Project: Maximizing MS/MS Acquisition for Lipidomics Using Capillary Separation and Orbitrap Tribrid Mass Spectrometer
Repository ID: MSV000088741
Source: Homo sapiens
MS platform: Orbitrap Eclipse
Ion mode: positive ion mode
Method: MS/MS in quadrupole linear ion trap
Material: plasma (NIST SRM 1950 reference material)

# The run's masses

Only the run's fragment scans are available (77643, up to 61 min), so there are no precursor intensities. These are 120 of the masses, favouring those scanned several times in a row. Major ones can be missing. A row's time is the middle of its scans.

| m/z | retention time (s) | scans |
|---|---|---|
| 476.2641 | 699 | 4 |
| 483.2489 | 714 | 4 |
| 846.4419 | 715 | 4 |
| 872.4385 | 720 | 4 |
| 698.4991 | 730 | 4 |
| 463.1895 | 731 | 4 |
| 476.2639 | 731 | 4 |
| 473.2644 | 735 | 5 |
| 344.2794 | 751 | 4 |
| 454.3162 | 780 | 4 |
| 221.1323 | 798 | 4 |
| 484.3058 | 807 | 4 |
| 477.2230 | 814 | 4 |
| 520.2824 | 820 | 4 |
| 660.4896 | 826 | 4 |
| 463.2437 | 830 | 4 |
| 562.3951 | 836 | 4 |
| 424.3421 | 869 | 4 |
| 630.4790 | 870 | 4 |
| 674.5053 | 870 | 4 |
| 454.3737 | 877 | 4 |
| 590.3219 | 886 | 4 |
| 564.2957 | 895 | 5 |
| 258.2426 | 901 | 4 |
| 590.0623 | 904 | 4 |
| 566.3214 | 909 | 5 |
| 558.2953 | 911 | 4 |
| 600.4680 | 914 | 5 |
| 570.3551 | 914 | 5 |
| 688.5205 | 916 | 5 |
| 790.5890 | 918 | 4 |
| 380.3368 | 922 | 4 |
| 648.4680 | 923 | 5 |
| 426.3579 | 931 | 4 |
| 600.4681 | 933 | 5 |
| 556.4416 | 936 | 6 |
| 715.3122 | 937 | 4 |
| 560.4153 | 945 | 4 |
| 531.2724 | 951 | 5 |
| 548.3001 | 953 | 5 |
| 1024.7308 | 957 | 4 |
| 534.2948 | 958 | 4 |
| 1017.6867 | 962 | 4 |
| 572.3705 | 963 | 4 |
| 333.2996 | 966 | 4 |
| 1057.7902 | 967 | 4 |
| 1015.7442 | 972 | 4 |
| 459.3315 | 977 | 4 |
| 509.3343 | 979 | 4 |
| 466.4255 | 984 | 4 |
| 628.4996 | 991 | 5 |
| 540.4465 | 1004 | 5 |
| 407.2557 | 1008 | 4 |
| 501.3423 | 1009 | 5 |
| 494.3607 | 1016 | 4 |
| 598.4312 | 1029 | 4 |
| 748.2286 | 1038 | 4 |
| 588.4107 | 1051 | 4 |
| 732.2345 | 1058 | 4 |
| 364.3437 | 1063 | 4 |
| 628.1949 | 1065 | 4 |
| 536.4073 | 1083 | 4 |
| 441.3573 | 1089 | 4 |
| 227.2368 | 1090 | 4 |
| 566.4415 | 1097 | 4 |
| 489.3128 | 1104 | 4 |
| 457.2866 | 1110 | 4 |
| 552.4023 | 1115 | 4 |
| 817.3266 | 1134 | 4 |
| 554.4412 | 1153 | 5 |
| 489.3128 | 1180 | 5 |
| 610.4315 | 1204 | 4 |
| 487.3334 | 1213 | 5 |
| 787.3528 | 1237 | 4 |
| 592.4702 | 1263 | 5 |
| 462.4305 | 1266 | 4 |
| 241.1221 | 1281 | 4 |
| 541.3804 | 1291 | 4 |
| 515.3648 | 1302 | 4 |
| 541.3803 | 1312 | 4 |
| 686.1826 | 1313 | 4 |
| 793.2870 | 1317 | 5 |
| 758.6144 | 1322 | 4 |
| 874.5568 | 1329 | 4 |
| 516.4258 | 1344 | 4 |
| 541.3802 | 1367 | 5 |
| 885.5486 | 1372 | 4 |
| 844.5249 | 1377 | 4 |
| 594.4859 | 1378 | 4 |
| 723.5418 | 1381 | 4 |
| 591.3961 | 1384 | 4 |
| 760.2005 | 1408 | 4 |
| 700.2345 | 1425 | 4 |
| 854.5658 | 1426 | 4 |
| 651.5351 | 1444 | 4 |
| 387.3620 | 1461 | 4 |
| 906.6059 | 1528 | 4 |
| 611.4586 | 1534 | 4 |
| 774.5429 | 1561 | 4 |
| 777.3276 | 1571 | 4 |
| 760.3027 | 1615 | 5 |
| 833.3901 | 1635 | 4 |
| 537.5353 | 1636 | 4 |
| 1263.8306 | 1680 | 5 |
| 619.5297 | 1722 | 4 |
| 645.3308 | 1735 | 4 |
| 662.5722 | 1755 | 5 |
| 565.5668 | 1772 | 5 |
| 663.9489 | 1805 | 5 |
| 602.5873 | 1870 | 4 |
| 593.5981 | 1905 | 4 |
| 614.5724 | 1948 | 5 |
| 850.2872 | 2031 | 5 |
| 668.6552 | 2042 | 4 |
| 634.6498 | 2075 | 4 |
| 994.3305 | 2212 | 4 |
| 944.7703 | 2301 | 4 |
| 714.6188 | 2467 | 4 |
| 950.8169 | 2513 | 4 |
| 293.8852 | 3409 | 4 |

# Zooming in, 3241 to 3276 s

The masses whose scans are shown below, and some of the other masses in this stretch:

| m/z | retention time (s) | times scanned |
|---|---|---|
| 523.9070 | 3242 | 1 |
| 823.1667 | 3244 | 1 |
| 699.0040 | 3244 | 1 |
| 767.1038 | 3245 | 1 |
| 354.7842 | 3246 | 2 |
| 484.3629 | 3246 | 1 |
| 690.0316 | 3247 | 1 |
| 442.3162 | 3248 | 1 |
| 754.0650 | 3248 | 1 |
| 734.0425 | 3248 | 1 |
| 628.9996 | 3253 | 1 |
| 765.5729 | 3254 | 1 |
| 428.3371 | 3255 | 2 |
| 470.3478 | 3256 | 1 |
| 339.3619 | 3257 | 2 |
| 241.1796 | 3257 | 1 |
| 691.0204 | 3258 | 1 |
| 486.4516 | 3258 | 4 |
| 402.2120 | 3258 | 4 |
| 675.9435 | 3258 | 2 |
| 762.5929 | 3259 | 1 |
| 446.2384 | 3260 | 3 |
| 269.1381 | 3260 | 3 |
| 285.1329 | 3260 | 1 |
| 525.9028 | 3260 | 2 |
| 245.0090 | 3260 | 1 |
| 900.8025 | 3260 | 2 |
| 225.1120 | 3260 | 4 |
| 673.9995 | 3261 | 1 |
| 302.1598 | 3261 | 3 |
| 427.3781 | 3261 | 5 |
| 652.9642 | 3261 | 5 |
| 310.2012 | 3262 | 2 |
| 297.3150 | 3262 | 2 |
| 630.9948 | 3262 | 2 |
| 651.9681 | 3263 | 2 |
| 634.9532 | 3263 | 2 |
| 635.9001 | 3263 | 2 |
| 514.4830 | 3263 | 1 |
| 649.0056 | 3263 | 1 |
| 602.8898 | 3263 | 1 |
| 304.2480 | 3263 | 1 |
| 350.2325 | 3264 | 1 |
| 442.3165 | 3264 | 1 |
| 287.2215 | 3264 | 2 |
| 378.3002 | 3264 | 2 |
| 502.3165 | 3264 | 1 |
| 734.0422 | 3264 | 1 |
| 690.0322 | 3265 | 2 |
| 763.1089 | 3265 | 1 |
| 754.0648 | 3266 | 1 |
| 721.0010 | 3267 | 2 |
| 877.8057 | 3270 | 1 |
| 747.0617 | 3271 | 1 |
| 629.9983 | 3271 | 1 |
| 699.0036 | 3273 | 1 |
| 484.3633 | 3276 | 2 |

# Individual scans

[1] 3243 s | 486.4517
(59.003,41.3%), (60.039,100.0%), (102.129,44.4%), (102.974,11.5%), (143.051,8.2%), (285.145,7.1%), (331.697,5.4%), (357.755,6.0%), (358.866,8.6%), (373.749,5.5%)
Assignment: Ion formula probably C29H60NO4+. Some main peaks are unassigned, so the spectrum may be mixed.

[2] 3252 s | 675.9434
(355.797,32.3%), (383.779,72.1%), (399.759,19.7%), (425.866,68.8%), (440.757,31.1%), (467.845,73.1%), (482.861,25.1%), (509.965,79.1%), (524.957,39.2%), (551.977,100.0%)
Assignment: Likely inorganic or metal-containing ion. Estimated probability 0.65.

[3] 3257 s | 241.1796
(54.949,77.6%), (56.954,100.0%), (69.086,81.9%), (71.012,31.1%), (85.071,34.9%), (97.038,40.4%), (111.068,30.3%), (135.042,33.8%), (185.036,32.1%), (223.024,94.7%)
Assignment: Unassigned.

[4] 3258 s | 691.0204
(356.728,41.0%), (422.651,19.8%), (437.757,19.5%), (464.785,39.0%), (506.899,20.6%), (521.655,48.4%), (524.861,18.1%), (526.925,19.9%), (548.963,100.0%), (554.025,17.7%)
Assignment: Likely inorganic or metal-containing ion. Estimated probability 0.65.

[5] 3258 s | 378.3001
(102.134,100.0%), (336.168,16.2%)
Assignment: Ion formula probably C23H40NO3+. Some main peaks are unassigned, so the spectrum may be mixed.

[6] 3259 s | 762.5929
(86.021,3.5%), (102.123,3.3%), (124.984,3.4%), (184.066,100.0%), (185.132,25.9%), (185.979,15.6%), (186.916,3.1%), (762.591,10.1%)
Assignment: Ion formula probably C42H83NO8P+. What was isolated is the M+2 isotope of that ion.

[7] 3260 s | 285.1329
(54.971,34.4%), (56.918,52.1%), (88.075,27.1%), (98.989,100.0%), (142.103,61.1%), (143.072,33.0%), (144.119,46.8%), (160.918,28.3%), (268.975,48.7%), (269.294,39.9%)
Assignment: Unknown.

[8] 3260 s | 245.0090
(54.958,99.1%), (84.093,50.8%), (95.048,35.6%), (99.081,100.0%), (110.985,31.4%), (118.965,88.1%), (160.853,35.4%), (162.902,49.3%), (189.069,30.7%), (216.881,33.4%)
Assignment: Unassigned.

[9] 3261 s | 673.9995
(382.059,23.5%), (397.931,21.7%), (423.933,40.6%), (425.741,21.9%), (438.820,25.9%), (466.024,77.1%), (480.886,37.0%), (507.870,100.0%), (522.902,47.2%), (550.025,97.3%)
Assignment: Likely inorganic or metal-containing ion. Estimated probability 0.65.

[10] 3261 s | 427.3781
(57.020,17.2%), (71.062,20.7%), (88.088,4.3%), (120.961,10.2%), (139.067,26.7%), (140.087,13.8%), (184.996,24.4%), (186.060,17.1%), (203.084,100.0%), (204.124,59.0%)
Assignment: Ion formula C26H51O4+; adduct and structure open. A better scan would help confirm this. Some main peaks are unassigned, so the spectrum may be mixed.

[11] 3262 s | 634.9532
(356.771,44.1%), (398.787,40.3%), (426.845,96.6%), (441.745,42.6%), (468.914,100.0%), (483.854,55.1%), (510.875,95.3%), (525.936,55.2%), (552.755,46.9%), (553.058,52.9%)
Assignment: Likely inorganic or metal-containing ion. Estimated probability 0.65.

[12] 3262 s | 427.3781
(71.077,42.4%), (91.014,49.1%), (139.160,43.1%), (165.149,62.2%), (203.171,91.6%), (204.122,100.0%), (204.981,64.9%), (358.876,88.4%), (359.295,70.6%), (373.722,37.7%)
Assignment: Ion formula C26H51O4+; adduct and structure open. A better scan would help confirm this. Some main peaks are unassigned, so the spectrum may be mixed.

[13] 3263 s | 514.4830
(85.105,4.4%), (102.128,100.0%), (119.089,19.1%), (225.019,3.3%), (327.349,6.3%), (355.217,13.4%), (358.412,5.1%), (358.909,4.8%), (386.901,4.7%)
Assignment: Ion formula probably C31H64NO4+. Estimated probability 0.72.
Assigned peaks: m/z 102.128 C6H16N+

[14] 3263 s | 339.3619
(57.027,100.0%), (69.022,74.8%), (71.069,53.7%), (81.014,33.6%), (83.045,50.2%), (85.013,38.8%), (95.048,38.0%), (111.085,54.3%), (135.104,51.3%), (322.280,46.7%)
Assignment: Not annotated.

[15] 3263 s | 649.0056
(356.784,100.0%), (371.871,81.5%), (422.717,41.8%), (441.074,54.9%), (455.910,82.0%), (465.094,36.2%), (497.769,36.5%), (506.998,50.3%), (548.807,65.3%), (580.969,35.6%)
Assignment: Likely inorganic or metal-containing ion. Estimated probability 0.65.

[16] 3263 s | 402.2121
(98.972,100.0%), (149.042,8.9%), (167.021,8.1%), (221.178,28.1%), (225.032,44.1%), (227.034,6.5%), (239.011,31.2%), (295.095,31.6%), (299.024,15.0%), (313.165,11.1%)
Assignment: Likely siloxane background ion. A better scan would help confirm this. Estimated probability 0.93.

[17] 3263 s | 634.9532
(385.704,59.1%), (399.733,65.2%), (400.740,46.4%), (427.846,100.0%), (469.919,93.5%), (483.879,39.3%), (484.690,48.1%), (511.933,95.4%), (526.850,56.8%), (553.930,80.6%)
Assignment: Likely inorganic or metal-containing ion. Estimated probability 0.65.

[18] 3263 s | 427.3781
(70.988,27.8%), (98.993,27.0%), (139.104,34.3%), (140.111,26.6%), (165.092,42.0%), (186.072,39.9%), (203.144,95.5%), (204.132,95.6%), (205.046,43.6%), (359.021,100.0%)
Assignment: Ion formula C26H51O4+; adduct and structure open. A better scan would help confirm this. Some main peaks are unassigned, so the spectrum may be mixed.

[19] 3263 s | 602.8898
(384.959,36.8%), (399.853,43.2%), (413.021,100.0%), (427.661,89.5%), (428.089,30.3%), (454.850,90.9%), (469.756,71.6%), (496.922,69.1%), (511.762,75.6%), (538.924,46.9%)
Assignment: Likely inorganic or metal-containing ion. Estimated probability 0.65.

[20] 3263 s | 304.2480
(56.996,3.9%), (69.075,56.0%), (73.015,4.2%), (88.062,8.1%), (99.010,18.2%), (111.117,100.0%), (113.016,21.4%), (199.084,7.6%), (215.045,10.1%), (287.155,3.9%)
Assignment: Ion formula probably C16H34NO4+.

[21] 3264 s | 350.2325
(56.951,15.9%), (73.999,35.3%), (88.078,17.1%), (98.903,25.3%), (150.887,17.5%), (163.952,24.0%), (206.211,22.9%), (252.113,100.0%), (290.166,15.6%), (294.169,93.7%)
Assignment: Ion formula probably C20H32NO4+. Some main peaks are unassigned, so the spectrum may be mixed.

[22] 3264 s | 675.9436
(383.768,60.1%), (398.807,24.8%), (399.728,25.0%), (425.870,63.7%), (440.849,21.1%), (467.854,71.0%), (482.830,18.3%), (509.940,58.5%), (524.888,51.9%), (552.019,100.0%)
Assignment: Likely inorganic or metal-containing ion. Estimated probability 0.65.

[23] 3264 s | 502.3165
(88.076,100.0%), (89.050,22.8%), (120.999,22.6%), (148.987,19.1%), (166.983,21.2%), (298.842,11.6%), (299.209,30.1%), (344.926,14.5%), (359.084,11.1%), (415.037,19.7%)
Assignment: Ion formula probably C29H44NO6+. Some main peaks are unassigned, so the spectrum may be mixed.

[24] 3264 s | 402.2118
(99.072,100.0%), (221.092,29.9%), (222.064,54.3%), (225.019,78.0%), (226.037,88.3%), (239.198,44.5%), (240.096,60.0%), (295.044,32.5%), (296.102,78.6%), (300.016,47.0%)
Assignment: Likely siloxane background ion. A better scan would help confirm this. Estimated probability 0.93.

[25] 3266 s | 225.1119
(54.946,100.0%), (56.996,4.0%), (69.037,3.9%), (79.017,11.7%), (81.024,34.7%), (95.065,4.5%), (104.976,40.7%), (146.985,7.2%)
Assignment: Ion formula C12H17O4+; adduct and structure open. A better scan would help confirm this. Some main peaks are unassigned, so the spectrum may be mixed.

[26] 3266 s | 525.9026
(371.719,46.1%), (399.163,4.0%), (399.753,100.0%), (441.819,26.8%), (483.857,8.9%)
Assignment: Likely inorganic or metal-containing ion. A better scan would help confirm this. Estimated probability 0.78.

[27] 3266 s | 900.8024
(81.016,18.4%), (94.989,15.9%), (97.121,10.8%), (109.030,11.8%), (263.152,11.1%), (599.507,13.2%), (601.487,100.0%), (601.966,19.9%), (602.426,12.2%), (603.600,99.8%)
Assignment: Ion formula probably C57H106NO6+.

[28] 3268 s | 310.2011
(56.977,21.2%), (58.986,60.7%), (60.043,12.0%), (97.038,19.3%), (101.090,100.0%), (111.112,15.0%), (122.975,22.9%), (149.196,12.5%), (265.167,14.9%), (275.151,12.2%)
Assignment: Ion formula probably C17H28NO4+. Some main peaks are unassigned, so the spectrum may be mixed.

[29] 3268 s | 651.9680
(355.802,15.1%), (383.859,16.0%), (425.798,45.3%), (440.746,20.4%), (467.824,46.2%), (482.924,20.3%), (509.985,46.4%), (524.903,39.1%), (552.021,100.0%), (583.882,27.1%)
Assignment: Likely inorganic or metal-containing ion. Estimated probability 0.65.

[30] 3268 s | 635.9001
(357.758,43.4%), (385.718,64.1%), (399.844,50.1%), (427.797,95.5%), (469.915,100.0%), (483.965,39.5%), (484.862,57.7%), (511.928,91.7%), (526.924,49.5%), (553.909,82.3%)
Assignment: Likely inorganic or metal-containing ion. Estimated probability 0.65.

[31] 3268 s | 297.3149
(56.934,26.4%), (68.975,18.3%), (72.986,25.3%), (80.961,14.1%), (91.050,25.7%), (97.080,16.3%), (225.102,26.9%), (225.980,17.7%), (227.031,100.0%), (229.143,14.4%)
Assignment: Unassigned.

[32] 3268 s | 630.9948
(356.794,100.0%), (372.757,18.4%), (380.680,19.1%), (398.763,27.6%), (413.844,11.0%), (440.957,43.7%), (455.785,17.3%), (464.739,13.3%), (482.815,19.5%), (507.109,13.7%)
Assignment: Likely inorganic or metal-containing ion. Estimated probability 0.65.

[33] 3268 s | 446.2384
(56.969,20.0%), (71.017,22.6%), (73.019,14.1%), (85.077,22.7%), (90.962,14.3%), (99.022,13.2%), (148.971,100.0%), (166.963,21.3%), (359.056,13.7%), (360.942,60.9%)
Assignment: Ion formula probably C21H36NO9+. Some main peaks are unassigned, so the spectrum may be mixed.

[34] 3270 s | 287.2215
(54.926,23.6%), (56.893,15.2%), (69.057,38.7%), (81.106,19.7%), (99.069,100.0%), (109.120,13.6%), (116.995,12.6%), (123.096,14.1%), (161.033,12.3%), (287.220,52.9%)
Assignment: Ion formula probably C16H31O4+. A better scan would help confirm this. Some main peaks are unassigned, so the spectrum may be mixed.

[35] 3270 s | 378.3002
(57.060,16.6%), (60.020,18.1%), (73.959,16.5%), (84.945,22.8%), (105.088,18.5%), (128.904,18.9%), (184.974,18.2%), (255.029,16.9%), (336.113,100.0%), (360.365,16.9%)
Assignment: Ion formula probably C23H40NO3+.

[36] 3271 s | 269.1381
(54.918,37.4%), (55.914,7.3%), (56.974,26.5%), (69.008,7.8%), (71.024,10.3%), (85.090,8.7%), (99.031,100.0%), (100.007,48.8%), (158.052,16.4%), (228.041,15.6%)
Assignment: Unknown.

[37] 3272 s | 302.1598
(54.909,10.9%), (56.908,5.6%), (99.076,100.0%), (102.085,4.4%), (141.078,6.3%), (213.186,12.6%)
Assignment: Ion formula probably C14H24NO6+. A better scan would help confirm this. Some main peaks are unassigned, so the spectrum may be mixed.

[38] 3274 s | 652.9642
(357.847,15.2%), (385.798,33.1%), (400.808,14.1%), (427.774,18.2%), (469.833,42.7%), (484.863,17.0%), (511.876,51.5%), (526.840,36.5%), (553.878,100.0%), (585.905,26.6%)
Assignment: Likely inorganic or metal-containing ion. Estimated probability 0.65.

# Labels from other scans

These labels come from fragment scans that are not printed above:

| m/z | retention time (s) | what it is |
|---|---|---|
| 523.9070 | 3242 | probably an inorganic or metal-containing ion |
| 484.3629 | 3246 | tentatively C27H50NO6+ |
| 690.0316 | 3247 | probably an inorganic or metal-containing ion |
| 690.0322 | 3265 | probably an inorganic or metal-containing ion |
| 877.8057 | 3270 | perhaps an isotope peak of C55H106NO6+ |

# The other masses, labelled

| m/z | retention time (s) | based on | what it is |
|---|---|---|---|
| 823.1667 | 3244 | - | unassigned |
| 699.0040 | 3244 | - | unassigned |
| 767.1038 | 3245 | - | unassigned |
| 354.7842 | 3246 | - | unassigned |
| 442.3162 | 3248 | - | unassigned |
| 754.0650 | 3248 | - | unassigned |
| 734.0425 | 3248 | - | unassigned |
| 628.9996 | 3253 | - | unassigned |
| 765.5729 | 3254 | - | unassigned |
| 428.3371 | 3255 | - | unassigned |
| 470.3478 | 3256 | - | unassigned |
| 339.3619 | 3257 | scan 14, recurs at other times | unassigned (perhaps background, or a peak's tail) |
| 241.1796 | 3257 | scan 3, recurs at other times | unassigned (perhaps background, or a peak's tail) |
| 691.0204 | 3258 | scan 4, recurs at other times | probably an inorganic or metal-containing ion (perhaps background, or a peak's tail) |
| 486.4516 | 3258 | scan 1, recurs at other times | tentatively C29H60NO4+ (the spectrum may be mixed) (perhaps background, or a peak's tail) |
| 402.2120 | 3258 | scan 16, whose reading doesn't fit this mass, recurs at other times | unassigned (perhaps background, or a peak's tail) |
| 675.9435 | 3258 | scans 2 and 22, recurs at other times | probably an inorganic or metal-containing ion (perhaps background, or a peak's tail) |
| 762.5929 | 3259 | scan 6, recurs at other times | perhaps an isotope peak of C42H83NO8P+ (perhaps background, or a peak's tail) |
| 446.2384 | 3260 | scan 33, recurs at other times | tentatively C21H36NO9+ (the spectrum may be mixed) (perhaps background, or a peak's tail) |
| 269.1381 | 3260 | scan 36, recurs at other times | unassigned (perhaps background, or a peak's tail) |
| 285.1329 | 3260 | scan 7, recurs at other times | unassigned (perhaps background, or a peak's tail) |
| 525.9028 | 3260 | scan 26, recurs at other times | probably an inorganic or metal-containing ion (perhaps background, or a peak's tail) |
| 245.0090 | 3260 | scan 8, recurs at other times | unassigned (perhaps background, or a peak's tail) |
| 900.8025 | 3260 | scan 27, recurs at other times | tentatively C57H106NO6+ (perhaps background, or a peak's tail) |
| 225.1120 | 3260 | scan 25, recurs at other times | probably C12H17O4+ (the spectrum may be mixed) (perhaps background, or a peak's tail) |
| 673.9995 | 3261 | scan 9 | probably an inorganic or metal-containing ion |
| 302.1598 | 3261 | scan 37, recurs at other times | tentatively C14H24NO6+ (the spectrum may be mixed) (perhaps background, or a peak's tail) |
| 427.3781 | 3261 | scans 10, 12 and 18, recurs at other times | probably C26H51O4+ (the spectrum may be mixed) (perhaps background, or a peak's tail) |
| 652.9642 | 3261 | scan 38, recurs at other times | probably an inorganic or metal-containing ion (perhaps background, or a peak's tail) |
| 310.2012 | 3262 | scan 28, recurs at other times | tentatively C17H28NO4+ (the spectrum may be mixed) (perhaps background, or a peak's tail) |
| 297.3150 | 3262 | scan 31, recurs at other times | unassigned (perhaps background, or a peak's tail) |
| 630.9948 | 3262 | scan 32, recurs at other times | probably an inorganic or metal-containing ion (perhaps background, or a peak's tail) |
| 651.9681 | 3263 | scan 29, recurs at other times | probably an inorganic or metal-containing ion (perhaps background, or a peak's tail) |
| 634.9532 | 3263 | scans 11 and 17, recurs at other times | probably an inorganic or metal-containing ion (perhaps background, or a peak's tail) |
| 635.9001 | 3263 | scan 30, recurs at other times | probably an inorganic or metal-containing ion (perhaps background, or a peak's tail) |
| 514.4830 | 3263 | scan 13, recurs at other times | tentatively C31H64NO4+ (perhaps background, or a peak's tail) |
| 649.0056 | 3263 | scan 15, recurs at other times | probably an inorganic or metal-containing ion (perhaps background, or a peak's tail) |
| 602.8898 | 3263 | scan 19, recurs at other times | probably an inorganic or metal-containing ion (perhaps background, or a peak's tail) |
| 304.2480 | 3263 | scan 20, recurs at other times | tentatively C16H34NO4+ (perhaps background, or a peak's tail) |
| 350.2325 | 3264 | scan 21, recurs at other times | tentatively C20H32NO4+ (the spectrum may be mixed) (perhaps background, or a peak's tail) |
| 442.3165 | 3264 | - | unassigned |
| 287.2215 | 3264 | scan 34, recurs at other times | tentatively C16H31O4+ (the spectrum may be mixed) (perhaps background, or a peak's tail) |
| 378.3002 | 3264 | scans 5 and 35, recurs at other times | tentatively C23H40NO3+ (the spectrum may be mixed) (perhaps background, or a peak's tail) |
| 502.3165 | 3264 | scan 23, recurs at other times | tentatively C29H44NO6+ (the spectrum may be mixed) (perhaps background, or a peak's tail) |
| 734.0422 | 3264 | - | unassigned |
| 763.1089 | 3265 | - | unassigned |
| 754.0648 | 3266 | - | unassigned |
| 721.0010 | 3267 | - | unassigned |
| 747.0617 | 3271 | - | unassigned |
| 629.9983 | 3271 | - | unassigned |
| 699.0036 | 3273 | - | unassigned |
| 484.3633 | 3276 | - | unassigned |